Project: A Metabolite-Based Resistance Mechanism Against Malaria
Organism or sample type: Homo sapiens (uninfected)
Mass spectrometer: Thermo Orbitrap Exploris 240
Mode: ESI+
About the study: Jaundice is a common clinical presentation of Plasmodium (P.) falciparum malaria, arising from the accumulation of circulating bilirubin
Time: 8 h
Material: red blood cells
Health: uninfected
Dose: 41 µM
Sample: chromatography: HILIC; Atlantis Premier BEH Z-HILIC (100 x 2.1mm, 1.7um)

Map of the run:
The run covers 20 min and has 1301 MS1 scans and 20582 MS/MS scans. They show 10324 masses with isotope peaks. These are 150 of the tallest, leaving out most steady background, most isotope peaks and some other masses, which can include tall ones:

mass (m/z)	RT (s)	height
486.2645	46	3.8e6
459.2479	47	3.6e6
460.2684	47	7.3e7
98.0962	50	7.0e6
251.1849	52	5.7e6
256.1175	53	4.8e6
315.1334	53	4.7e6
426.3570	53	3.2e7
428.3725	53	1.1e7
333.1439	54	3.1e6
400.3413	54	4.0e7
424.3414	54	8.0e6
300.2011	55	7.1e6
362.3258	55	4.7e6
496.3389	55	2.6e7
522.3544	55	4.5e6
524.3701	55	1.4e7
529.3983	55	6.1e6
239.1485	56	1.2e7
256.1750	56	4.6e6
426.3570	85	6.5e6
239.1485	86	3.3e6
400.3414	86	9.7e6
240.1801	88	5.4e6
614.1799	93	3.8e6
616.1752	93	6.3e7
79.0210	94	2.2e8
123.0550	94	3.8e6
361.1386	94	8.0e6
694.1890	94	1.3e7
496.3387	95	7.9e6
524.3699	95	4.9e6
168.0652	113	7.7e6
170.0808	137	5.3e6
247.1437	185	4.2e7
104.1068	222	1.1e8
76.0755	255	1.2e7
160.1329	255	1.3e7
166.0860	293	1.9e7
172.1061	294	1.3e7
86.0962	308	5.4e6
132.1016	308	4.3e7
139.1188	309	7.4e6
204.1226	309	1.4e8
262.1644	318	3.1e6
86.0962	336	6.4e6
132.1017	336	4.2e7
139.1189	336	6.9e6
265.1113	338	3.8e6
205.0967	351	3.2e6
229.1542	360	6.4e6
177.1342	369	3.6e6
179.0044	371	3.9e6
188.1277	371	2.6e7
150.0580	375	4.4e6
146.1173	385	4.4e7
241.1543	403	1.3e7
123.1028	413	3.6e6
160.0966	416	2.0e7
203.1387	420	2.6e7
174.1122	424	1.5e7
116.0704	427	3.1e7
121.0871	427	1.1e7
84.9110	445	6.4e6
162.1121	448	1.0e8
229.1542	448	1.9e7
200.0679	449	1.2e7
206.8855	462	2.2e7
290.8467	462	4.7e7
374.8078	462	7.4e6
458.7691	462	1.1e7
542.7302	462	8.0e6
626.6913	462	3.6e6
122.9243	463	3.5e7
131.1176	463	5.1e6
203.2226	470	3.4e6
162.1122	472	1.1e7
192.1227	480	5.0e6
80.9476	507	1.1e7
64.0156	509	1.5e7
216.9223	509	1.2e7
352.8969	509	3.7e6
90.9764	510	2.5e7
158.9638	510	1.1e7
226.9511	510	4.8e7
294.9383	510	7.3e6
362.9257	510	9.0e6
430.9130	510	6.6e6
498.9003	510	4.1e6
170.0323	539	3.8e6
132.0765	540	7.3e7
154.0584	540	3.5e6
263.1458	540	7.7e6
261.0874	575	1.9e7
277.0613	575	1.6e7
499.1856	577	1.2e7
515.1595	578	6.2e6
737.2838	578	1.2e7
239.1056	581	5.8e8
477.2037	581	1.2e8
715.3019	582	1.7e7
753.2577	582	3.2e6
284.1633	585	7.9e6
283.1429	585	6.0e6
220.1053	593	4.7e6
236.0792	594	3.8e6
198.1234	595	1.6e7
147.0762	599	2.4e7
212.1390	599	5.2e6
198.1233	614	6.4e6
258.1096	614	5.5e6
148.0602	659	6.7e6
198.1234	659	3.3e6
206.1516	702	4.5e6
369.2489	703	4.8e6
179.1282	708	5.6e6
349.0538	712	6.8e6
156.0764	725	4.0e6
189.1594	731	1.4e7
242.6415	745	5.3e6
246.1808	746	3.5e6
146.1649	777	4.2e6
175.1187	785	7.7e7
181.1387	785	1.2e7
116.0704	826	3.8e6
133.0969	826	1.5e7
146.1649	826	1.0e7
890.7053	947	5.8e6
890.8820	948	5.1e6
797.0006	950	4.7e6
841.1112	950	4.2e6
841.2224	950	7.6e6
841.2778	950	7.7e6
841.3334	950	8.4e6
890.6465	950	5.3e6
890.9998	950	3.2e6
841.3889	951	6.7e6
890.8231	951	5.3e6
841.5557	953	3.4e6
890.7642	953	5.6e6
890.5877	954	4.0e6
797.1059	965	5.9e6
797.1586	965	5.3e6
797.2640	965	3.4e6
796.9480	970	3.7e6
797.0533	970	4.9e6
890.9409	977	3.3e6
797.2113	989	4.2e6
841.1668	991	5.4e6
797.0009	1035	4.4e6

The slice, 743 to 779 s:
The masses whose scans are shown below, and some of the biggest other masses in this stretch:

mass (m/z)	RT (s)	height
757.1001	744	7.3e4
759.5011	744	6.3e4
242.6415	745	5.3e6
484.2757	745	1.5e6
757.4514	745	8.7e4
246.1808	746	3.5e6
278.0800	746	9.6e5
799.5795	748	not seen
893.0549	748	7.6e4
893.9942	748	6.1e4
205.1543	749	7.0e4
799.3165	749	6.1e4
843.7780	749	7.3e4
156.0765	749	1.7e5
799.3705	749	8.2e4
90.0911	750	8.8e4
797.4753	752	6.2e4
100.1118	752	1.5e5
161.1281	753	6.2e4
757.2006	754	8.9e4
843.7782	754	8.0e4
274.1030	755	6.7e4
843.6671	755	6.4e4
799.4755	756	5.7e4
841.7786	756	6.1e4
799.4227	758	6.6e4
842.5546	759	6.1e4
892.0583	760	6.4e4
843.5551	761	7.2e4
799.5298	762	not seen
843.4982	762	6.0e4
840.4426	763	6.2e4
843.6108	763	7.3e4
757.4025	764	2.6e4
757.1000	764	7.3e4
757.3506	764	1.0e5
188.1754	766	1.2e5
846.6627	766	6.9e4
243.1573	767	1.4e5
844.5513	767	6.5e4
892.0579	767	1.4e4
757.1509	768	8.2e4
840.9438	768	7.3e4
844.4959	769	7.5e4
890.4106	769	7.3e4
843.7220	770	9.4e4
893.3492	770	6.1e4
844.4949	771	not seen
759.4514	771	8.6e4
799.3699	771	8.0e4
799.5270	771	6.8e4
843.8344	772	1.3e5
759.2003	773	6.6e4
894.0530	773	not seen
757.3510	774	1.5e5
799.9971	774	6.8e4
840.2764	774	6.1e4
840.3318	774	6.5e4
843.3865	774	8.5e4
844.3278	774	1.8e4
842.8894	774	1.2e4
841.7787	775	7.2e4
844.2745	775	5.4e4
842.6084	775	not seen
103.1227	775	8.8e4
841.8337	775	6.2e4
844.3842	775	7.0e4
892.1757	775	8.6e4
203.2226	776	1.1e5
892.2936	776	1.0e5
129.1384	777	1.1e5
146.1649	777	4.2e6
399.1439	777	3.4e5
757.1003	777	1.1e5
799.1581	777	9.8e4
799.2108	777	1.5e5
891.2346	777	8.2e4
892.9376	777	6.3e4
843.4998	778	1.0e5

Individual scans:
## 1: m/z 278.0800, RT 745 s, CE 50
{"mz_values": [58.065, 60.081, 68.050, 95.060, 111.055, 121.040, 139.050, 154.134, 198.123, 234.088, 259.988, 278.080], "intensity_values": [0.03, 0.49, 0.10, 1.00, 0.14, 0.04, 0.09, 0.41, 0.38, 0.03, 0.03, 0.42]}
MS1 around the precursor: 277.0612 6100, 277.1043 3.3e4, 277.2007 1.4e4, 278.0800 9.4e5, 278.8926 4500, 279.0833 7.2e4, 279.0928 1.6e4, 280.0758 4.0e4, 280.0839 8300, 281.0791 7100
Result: Likely formula C9H16N3O5S ([M]+, ion C9H16N3O5S+). Confidence 0.93. Likely class: Carboxylic acids and derivatives.
Possible structures (probability):
  C[N+](C)(C)C(Cc1cnc(S(=O)(=O)O)[nH]1)C(=O)[O-] as [M]+ 0.15
  C[N+](C)(C)C(Cc1cn(S(=O)(=O)O)cn1)C(=O)O as [M]+ (in silico) 0.09
  not listed 0.76
Assigned peaks:
  m/z 278.080 C9H16N3O5S+ (precursor)
  m/z 198.123 C9H16N3O2+ (SO3 lost)
  m/z 154.134 C8H16N3+ (CO5S lost)
  m/z 139.050 C6H7N2O2+ (C3H9NO3S lost)
  m/z 121.040 C6H5N2O+
  m/z 111.055 C5H7N2O+ (C4H9NO4S lost)
  m/z 95.060 C5H7N2+ (C4H9NO5S lost)
  m/z 68.050 C4H6N+
  m/z 60.081 C3H10N+

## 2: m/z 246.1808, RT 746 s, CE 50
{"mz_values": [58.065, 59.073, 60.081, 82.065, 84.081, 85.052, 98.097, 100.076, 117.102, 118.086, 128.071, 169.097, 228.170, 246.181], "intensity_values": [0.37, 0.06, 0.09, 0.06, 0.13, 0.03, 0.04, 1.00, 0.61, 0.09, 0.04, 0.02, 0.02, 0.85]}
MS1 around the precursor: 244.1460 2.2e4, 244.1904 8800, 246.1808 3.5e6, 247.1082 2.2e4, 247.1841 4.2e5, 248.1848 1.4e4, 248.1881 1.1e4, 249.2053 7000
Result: Likely formula C11H24N3O3 ([M]+, ion C11H24N3O3+). Confidence 0.70. Likely class: Carboxylic acids and derivatives.
Possible structures for C11H24N3O3 [M]+ (probability):
  C[N+](C)(C)CC(=O)NCCCCC(N)C(=O)O 0.22
  C[N+](C)(C)CC(=O)NC(CCCCN)C(=O)O (in silico) 0.12
  not listed 0.66
Assigned peaks:
  m/z 246.181 C11H24N3O3+ (precursor)
  m/z 118.086 C5H12NO2+ (C6H12N2O lost)
  m/z 117.102 C5H13N2O+ (C6H11NO2 lost)
  m/z 100.076 C5H10NO+ (C6H14N2O2 lost)
  m/z 84.081 C5H10N+ (C6H14N2O3 lost)
  m/z 82.065 C5H8N+ (C6H16N2O3 lost)
  m/z 60.081 C3H10N+ (C8H14N2O3 lost)
  m/z 58.065 C3H8N+ (C8H16N2O3 lost)

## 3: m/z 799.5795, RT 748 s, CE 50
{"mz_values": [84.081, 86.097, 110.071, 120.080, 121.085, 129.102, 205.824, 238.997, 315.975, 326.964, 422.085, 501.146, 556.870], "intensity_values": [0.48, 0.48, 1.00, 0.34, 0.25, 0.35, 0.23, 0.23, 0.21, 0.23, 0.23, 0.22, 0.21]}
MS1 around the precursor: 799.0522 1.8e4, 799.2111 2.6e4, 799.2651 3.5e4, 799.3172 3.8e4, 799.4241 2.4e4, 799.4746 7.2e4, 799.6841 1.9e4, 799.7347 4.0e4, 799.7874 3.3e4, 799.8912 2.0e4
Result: Small ions: 129.102 C6H13N2O+, 120.080 C8H10N+, 110.071 C5H8N3+, 86.097 C5H12N+, 84.081 C5H10N+.

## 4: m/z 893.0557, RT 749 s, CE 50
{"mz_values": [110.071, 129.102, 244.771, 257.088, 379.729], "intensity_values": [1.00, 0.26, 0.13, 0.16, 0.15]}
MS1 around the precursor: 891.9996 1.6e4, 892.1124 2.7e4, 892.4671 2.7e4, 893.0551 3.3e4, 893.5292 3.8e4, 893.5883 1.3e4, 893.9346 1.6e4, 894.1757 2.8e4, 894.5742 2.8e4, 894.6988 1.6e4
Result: Small ions: 129.102 C6H13N2O+, 110.071 C5H8N3+. The spectrum may be mixed.

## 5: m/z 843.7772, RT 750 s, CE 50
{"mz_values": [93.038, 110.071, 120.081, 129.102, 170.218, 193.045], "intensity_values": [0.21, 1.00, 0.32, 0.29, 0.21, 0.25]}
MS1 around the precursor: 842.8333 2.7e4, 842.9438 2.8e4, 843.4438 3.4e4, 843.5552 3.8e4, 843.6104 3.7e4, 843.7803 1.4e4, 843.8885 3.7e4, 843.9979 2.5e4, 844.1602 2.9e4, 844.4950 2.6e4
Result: Small ions: 129.102 C6H13N2O+, 120.081 C8H10N+, 110.071 C5H8N3+. The spectrum may be mixed.

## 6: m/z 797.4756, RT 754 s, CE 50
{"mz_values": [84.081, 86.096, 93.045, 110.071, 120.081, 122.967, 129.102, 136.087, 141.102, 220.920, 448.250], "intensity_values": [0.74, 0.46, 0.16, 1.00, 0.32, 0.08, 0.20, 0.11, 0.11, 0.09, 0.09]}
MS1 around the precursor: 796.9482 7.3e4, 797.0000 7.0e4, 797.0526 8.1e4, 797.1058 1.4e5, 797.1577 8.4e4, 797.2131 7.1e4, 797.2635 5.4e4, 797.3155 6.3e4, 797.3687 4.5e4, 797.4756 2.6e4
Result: Small ions: 141.102 C7H13N2O+, 136.087 C7H10N3+, 129.102 C6H13N2O+, 120.081 C8H10N+, 110.071 C5H8N3+, 93.045 C5H5N2+, 86.096 C5H12N+, 84.081 C5H10N+. The spectrum may be mixed.

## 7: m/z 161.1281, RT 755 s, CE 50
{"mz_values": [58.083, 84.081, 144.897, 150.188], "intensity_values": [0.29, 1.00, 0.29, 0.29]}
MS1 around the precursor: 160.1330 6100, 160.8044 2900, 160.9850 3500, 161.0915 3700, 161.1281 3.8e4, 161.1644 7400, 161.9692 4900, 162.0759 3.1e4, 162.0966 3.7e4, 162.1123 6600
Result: Composition C7H17N2O2+; not identified further. Confidence 1.00.
Assigned peaks:
  m/z 84.081 C5H10N+ (C2H7NO2 lost)

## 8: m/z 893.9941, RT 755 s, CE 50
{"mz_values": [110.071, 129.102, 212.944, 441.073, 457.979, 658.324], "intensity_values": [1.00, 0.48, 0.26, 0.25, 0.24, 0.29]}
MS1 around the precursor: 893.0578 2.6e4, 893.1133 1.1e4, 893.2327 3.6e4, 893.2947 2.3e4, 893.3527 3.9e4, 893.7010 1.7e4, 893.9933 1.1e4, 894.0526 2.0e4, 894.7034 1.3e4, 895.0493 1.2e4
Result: Small ions: 129.102 C6H13N2O+, 110.071 C5H8N3+. The spectrum may be mixed.

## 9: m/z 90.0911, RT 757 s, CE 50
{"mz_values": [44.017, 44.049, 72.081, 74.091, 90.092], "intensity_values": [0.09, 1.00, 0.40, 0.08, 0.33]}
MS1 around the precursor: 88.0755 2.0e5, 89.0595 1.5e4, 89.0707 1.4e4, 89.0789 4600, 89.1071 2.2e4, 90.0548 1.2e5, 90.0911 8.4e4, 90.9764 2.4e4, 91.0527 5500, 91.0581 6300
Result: [M+H]+ of C4H11NO, probably Dimethylethanolamine, CN(C)CCO. Confidence 0.76. Likely class: Organonitrogen compounds. The spectrum may be mixed.
Possible structures for C4H11NO [M+H]+ (probability):
  Dimethylethanolamine, CN(C)CCO 0.76
  2-(ethylamino)ethanol, CCNCCO 0.03
  not listed 0.21
Assigned peaks:
  m/z 90.092 C4H12NO+ (precursor)
  m/z 72.081 C4H10N+ (H2O lost)
  m/z 44.049 C2H6N+ (C2H6O lost)

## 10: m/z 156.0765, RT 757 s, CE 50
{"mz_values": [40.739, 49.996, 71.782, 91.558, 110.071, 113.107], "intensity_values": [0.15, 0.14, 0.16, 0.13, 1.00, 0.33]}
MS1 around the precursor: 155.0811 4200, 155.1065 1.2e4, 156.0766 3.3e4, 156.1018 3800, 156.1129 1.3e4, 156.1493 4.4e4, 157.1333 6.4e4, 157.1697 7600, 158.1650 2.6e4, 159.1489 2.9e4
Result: Likely formula C6H9N3O2 ([M+H]+, ion C6H10N3O2+). Confidence 0.85. The spectrum may be mixed.
Possible structures for C6H9N3O2 [M+H]+ (probability):
  histidine, NC(Cc1c[nH]cn1)C(=O)O 0.37
  not listed 0.63
Assigned peaks:
  m/z 110.071 C5H8N3+ (CH2O2 lost)

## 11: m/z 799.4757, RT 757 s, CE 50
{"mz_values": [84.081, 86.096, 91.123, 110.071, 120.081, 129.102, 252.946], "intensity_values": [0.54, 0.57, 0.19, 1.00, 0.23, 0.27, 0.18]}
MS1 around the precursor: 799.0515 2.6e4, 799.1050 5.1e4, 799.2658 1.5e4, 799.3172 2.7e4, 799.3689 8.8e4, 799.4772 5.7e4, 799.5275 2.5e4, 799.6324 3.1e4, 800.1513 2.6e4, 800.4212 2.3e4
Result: Small ions: 129.102 C6H13N2O+, 110.071 C5H8N3+, 86.096 C5H12N+, 84.081 C5H10N+. The spectrum may be mixed.

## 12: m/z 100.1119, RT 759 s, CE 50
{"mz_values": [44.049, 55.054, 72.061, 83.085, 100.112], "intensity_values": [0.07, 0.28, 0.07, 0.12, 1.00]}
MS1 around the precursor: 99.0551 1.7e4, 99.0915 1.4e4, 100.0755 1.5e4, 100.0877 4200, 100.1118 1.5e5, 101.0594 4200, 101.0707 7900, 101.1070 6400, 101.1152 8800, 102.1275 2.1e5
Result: Likely formula C6H13N ([M+H]+, ion C6H14N+). Confidence 0.84.
Possible structures for C6H13N [M+H]+ (probability):
  Cyclohexylamine, NC1CCCCC1 0.18
  Hexamethyleneimine, C1CCCNCC1 0.04
  not listed 0.78
Assigned peaks:
  m/z 100.112 C6H14N+ (precursor)
  m/z 83.085 C6H11+ (NH3 lost)
  m/z 55.054 C4H7+ (C2H7N lost)
  m/z 44.049 C2H6N+ (C4H8 lost)

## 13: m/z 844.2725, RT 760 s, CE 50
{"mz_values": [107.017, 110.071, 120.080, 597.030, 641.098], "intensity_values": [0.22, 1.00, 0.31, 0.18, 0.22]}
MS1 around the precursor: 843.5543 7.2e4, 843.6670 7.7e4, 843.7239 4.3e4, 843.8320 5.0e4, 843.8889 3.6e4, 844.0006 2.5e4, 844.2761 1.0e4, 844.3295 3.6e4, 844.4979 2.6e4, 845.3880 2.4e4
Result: Small ions: 120.080 C8H10N+, 110.071 C5H8N3+. The spectrum may be mixed.

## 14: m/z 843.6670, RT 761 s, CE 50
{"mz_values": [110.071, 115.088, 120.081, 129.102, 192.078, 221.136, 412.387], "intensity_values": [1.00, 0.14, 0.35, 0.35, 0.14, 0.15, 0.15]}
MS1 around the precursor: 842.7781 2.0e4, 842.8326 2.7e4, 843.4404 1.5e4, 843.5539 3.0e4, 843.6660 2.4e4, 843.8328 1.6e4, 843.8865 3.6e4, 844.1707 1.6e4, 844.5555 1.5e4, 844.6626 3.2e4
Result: Small ions: 129.102 C6H13N2O+, 120.081 C8H10N+, 110.071 C5H8N3+. The spectrum may be mixed.

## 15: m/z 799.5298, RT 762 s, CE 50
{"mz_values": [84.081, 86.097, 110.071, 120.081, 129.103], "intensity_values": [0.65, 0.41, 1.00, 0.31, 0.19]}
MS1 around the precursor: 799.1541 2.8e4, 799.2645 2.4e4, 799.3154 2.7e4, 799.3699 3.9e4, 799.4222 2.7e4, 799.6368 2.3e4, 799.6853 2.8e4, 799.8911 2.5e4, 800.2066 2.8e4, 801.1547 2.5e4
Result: Small ions: 120.081 C8H10N+, 110.071 C5H8N3+, 86.097 C5H12N+, 84.081 C5H10N+.

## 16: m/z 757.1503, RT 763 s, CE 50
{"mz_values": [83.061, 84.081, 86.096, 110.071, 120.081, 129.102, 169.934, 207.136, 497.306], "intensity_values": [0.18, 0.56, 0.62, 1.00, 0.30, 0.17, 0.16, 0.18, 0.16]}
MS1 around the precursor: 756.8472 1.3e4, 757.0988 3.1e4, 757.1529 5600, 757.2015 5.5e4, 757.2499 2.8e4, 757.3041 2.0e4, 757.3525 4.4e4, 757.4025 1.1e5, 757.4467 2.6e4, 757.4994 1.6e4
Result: Small ions: 129.102 C6H13N2O+, 120.081 C8H10N+, 110.071 C5H8N3+, 86.096 C5H12N+, 84.081 C5H10N+. The spectrum may be mixed.

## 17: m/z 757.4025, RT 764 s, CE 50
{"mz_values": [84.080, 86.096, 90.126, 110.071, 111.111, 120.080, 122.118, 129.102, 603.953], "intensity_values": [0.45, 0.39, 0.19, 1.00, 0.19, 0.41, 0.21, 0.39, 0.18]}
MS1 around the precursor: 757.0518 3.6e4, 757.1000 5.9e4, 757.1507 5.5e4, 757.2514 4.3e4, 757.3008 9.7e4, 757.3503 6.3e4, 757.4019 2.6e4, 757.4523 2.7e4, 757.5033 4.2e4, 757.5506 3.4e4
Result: Small ions: 129.102 C6H13N2O+, 110.071 C5H8N3+, 86.096 C5H12N+, 84.080 C5H10N+. The spectrum may be mixed.

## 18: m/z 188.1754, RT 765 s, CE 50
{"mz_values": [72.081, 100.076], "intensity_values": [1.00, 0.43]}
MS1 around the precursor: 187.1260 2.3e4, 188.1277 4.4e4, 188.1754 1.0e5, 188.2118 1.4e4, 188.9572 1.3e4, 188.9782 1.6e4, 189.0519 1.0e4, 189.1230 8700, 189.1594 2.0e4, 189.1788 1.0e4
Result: Likely formula C9H21N3O ([M+H]+, ion C9H22N3O+). Confidence 0.92.
Possible structures for C9H21N3O [M+H]+ (probability):
  N1-Acetylspermidine, CC(=O)NCCCNCCCCN 0.30
  N8-Acetylspermidine, CC(=O)NCCCCNCCCN 0.04
  not listed 0.66
Assigned peaks:
  m/z 100.076 C5H10NO+ (C4H12N2 lost)
  m/z 72.081 C4H10N+ (C5H12N2O lost)

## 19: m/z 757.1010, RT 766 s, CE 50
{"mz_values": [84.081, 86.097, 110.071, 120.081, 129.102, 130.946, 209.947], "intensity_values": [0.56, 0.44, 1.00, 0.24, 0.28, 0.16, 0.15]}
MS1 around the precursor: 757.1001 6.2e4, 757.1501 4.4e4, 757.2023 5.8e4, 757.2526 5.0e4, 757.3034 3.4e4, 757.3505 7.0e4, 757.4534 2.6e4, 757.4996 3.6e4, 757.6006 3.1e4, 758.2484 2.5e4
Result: Ranked ion formulas (unconfirmed): C23H32Cl2FN4O19+, score 0.99. Top candidate: [M+H]+ of C23H31Cl2FN4O19. Assuming C23H32Cl2FN4O19+: assigned ions: 130.946 C2H2Cl2FO+, 129.102 C6H13N2O+, 120.081 C8H10N+, 110.071 C5H8N3+, 86.097 C5H12N+, 84.081 C5H10N+. The spectrum may be mixed.

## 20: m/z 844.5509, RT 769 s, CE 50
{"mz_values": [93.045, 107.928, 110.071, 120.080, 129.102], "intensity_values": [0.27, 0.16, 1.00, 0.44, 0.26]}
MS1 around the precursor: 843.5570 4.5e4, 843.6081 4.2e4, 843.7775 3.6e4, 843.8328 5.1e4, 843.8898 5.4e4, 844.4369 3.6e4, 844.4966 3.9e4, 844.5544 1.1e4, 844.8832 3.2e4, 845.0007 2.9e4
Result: Small ions: 129.102 C6H13N2O+, 120.080 C8H10N+, 110.071 C5H8N3+, 93.045 C5H5N2+. The spectrum may be mixed.

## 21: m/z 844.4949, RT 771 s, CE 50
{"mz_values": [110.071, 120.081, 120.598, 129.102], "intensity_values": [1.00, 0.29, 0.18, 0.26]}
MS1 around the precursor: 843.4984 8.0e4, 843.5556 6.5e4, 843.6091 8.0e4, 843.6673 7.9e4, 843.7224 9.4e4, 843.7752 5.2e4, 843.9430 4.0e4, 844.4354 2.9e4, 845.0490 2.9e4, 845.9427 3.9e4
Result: Ion formula probably C46H66N7O8+. A better scan would help confirm this. Confidence 0.69.
Assigned peaks:
  m/z 129.102 C6H13N2O+
  m/z 120.081 C8H10N+
  m/z 110.071 C5H8N3+

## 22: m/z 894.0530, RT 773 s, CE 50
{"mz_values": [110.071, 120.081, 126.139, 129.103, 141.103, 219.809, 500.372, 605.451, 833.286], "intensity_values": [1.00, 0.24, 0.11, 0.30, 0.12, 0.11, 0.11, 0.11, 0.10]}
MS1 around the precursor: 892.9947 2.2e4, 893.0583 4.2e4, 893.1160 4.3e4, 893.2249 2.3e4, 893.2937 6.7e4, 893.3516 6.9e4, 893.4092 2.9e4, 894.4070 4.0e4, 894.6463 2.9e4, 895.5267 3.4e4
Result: Small ions: 120.081 C8H10N+, 110.071 C5H8N3+.

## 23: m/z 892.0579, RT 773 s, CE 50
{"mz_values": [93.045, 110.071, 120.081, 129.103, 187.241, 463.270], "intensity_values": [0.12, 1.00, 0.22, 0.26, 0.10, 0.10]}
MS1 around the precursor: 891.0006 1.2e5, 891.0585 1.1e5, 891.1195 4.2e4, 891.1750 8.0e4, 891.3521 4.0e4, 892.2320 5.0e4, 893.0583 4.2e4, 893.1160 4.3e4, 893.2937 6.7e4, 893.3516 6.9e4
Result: Small ions: 129.103 C6H13N2O+, 110.071 C5H8N3+, 93.045 C5H5N2+.

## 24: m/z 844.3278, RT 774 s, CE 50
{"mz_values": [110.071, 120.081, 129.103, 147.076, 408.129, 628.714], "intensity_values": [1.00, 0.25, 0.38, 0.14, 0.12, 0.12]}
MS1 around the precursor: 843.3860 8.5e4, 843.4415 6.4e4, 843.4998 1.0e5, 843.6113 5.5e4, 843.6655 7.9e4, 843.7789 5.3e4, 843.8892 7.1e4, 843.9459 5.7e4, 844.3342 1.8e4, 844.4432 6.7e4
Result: Small ions: 147.076 C5H11N2O3+, 120.081 C8H10N+, 110.071 C5H8N3+. The spectrum may be mixed.

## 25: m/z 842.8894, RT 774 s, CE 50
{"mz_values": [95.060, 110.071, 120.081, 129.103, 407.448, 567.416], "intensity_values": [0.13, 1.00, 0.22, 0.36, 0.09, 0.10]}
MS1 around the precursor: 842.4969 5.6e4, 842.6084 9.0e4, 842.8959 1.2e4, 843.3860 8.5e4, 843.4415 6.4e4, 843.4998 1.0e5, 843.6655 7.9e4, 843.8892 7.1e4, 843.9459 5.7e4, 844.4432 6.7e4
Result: Small ions: 120.081 C8H10N+, 110.071 C5H8N3+, 95.060 C5H7N2+. The spectrum may be mixed.

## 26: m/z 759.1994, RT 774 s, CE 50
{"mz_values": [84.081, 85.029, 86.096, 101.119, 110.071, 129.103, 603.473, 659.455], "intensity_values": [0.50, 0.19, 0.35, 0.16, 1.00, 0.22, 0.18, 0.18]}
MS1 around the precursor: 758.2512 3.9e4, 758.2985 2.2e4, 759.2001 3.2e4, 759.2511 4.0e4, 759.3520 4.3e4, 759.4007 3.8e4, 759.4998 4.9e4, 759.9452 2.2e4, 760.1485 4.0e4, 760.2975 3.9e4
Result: Small ions: 110.071 C5H8N3+, 86.096 C5H12N+, 84.081 C5H10N+. The spectrum may be mixed.

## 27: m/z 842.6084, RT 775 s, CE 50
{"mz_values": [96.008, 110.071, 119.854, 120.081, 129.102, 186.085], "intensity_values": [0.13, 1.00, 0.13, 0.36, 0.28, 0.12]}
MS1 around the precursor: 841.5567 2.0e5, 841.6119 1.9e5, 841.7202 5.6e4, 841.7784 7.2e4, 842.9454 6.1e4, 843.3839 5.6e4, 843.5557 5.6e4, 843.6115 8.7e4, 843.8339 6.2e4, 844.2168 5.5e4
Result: Small ions: 129.102 C6H13N2O+, 120.081 C8H10N+, 110.071 C5H8N3+, 96.008 C4H2NO2+.

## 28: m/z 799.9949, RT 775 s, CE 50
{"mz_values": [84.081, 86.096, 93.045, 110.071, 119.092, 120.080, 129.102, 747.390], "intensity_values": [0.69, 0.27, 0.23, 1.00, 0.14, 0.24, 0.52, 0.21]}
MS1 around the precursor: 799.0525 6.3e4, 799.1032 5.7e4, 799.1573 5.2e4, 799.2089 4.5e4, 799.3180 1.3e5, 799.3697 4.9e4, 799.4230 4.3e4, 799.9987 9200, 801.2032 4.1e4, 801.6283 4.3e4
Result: Small ions: 129.102 C6H13N2O+, 120.080 C8H10N+, 110.071 C5H8N3+, 86.096 C5H12N+, 84.081 C5H10N+. The spectrum may be mixed.

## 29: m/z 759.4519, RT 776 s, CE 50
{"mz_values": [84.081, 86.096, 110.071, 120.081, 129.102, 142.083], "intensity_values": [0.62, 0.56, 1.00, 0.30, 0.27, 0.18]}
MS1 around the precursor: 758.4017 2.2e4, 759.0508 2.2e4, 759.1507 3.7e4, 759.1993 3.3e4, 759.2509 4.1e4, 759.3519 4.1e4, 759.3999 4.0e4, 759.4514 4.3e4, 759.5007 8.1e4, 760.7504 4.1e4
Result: Small ions: 129.102 C6H13N2O+, 120.081 C8H10N+, 110.071 C5H8N3+, 86.096 C5H12N+, 84.081 C5H10N+. The spectrum may be mixed.

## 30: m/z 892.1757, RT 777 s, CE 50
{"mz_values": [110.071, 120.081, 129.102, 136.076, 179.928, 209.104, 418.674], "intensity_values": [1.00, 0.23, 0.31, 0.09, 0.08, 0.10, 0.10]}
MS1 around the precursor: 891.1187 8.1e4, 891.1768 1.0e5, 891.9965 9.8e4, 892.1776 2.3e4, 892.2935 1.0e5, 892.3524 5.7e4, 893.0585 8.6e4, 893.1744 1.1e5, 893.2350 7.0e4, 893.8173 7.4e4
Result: Small ions: 129.102 C6H13N2O+, 110.071 C5H8N3+. The spectrum may be mixed.

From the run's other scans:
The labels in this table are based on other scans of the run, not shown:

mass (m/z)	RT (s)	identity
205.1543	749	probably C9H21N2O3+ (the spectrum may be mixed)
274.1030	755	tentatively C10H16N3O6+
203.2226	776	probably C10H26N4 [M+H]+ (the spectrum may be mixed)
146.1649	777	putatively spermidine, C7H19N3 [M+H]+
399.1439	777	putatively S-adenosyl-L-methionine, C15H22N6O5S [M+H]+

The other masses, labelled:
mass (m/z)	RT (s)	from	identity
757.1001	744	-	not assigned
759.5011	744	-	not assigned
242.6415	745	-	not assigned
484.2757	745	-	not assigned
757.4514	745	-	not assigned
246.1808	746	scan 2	probably C11H24N3O3 [M]+
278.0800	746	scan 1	probably C9H16N3O5S [M]+
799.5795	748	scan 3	not assigned
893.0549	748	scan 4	not assigned
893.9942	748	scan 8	not assigned
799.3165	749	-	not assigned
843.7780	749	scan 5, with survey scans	probably an isotope peak of 843.4431
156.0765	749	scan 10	probably C6H9N3O2 [M+H]+ (the spectrum may be mixed)
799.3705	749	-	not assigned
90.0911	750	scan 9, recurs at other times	likely Dimethylethanolamine, C4H11NO [M+H]+ (the spectrum may be mixed) (perhaps background, or a peak's tail)
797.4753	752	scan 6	not assigned
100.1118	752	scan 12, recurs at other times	probably C6H13N [M+H]+ (perhaps background, or a peak's tail)
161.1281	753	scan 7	C7H17N2O2+
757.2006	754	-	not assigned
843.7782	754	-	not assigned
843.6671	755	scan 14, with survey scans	probably an isotope peak of 842.9977
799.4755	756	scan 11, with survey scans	probably an isotope peak of 797.4744
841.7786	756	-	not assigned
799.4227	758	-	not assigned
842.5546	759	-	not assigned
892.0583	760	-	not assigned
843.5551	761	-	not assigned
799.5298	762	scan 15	not assigned
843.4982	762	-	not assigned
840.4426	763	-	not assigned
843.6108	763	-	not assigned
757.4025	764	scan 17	not assigned
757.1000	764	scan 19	not assigned
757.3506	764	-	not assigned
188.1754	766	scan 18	probably C9H21N3O [M+H]+
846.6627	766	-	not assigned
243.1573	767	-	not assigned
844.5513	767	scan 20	not assigned
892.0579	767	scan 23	not assigned
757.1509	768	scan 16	not assigned
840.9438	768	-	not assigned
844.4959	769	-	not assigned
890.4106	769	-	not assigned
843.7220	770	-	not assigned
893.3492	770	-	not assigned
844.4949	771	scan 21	tentatively C46H66N7O8+ (not in the survey scan, so doubtful)
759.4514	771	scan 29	not assigned
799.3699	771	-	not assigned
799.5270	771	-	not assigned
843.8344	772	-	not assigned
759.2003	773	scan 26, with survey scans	probably an isotope peak of 757.2005
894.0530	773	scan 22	not assigned
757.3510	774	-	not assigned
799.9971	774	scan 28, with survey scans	probably an isotope peak of 797.9996
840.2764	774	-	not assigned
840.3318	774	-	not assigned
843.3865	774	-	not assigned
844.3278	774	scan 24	not assigned
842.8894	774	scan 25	not assigned
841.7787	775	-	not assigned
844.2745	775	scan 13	not assigned
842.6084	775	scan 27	not assigned
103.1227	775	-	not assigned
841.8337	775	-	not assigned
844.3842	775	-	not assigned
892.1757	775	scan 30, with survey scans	probably an isotope peak of 891.1772
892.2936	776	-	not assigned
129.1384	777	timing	probably [M+H-NH3]+ of the molecule that gives 146.1649 (putatively spermidine)
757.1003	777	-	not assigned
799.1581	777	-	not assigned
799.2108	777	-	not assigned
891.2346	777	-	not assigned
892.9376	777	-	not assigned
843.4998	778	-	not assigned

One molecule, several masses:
- At 777 s, 2 masses probably come from one molecule, putatively spermidine (C7H19N3): 146.1649 [M+H]+ and 129.1384 [M+H-NH3]+.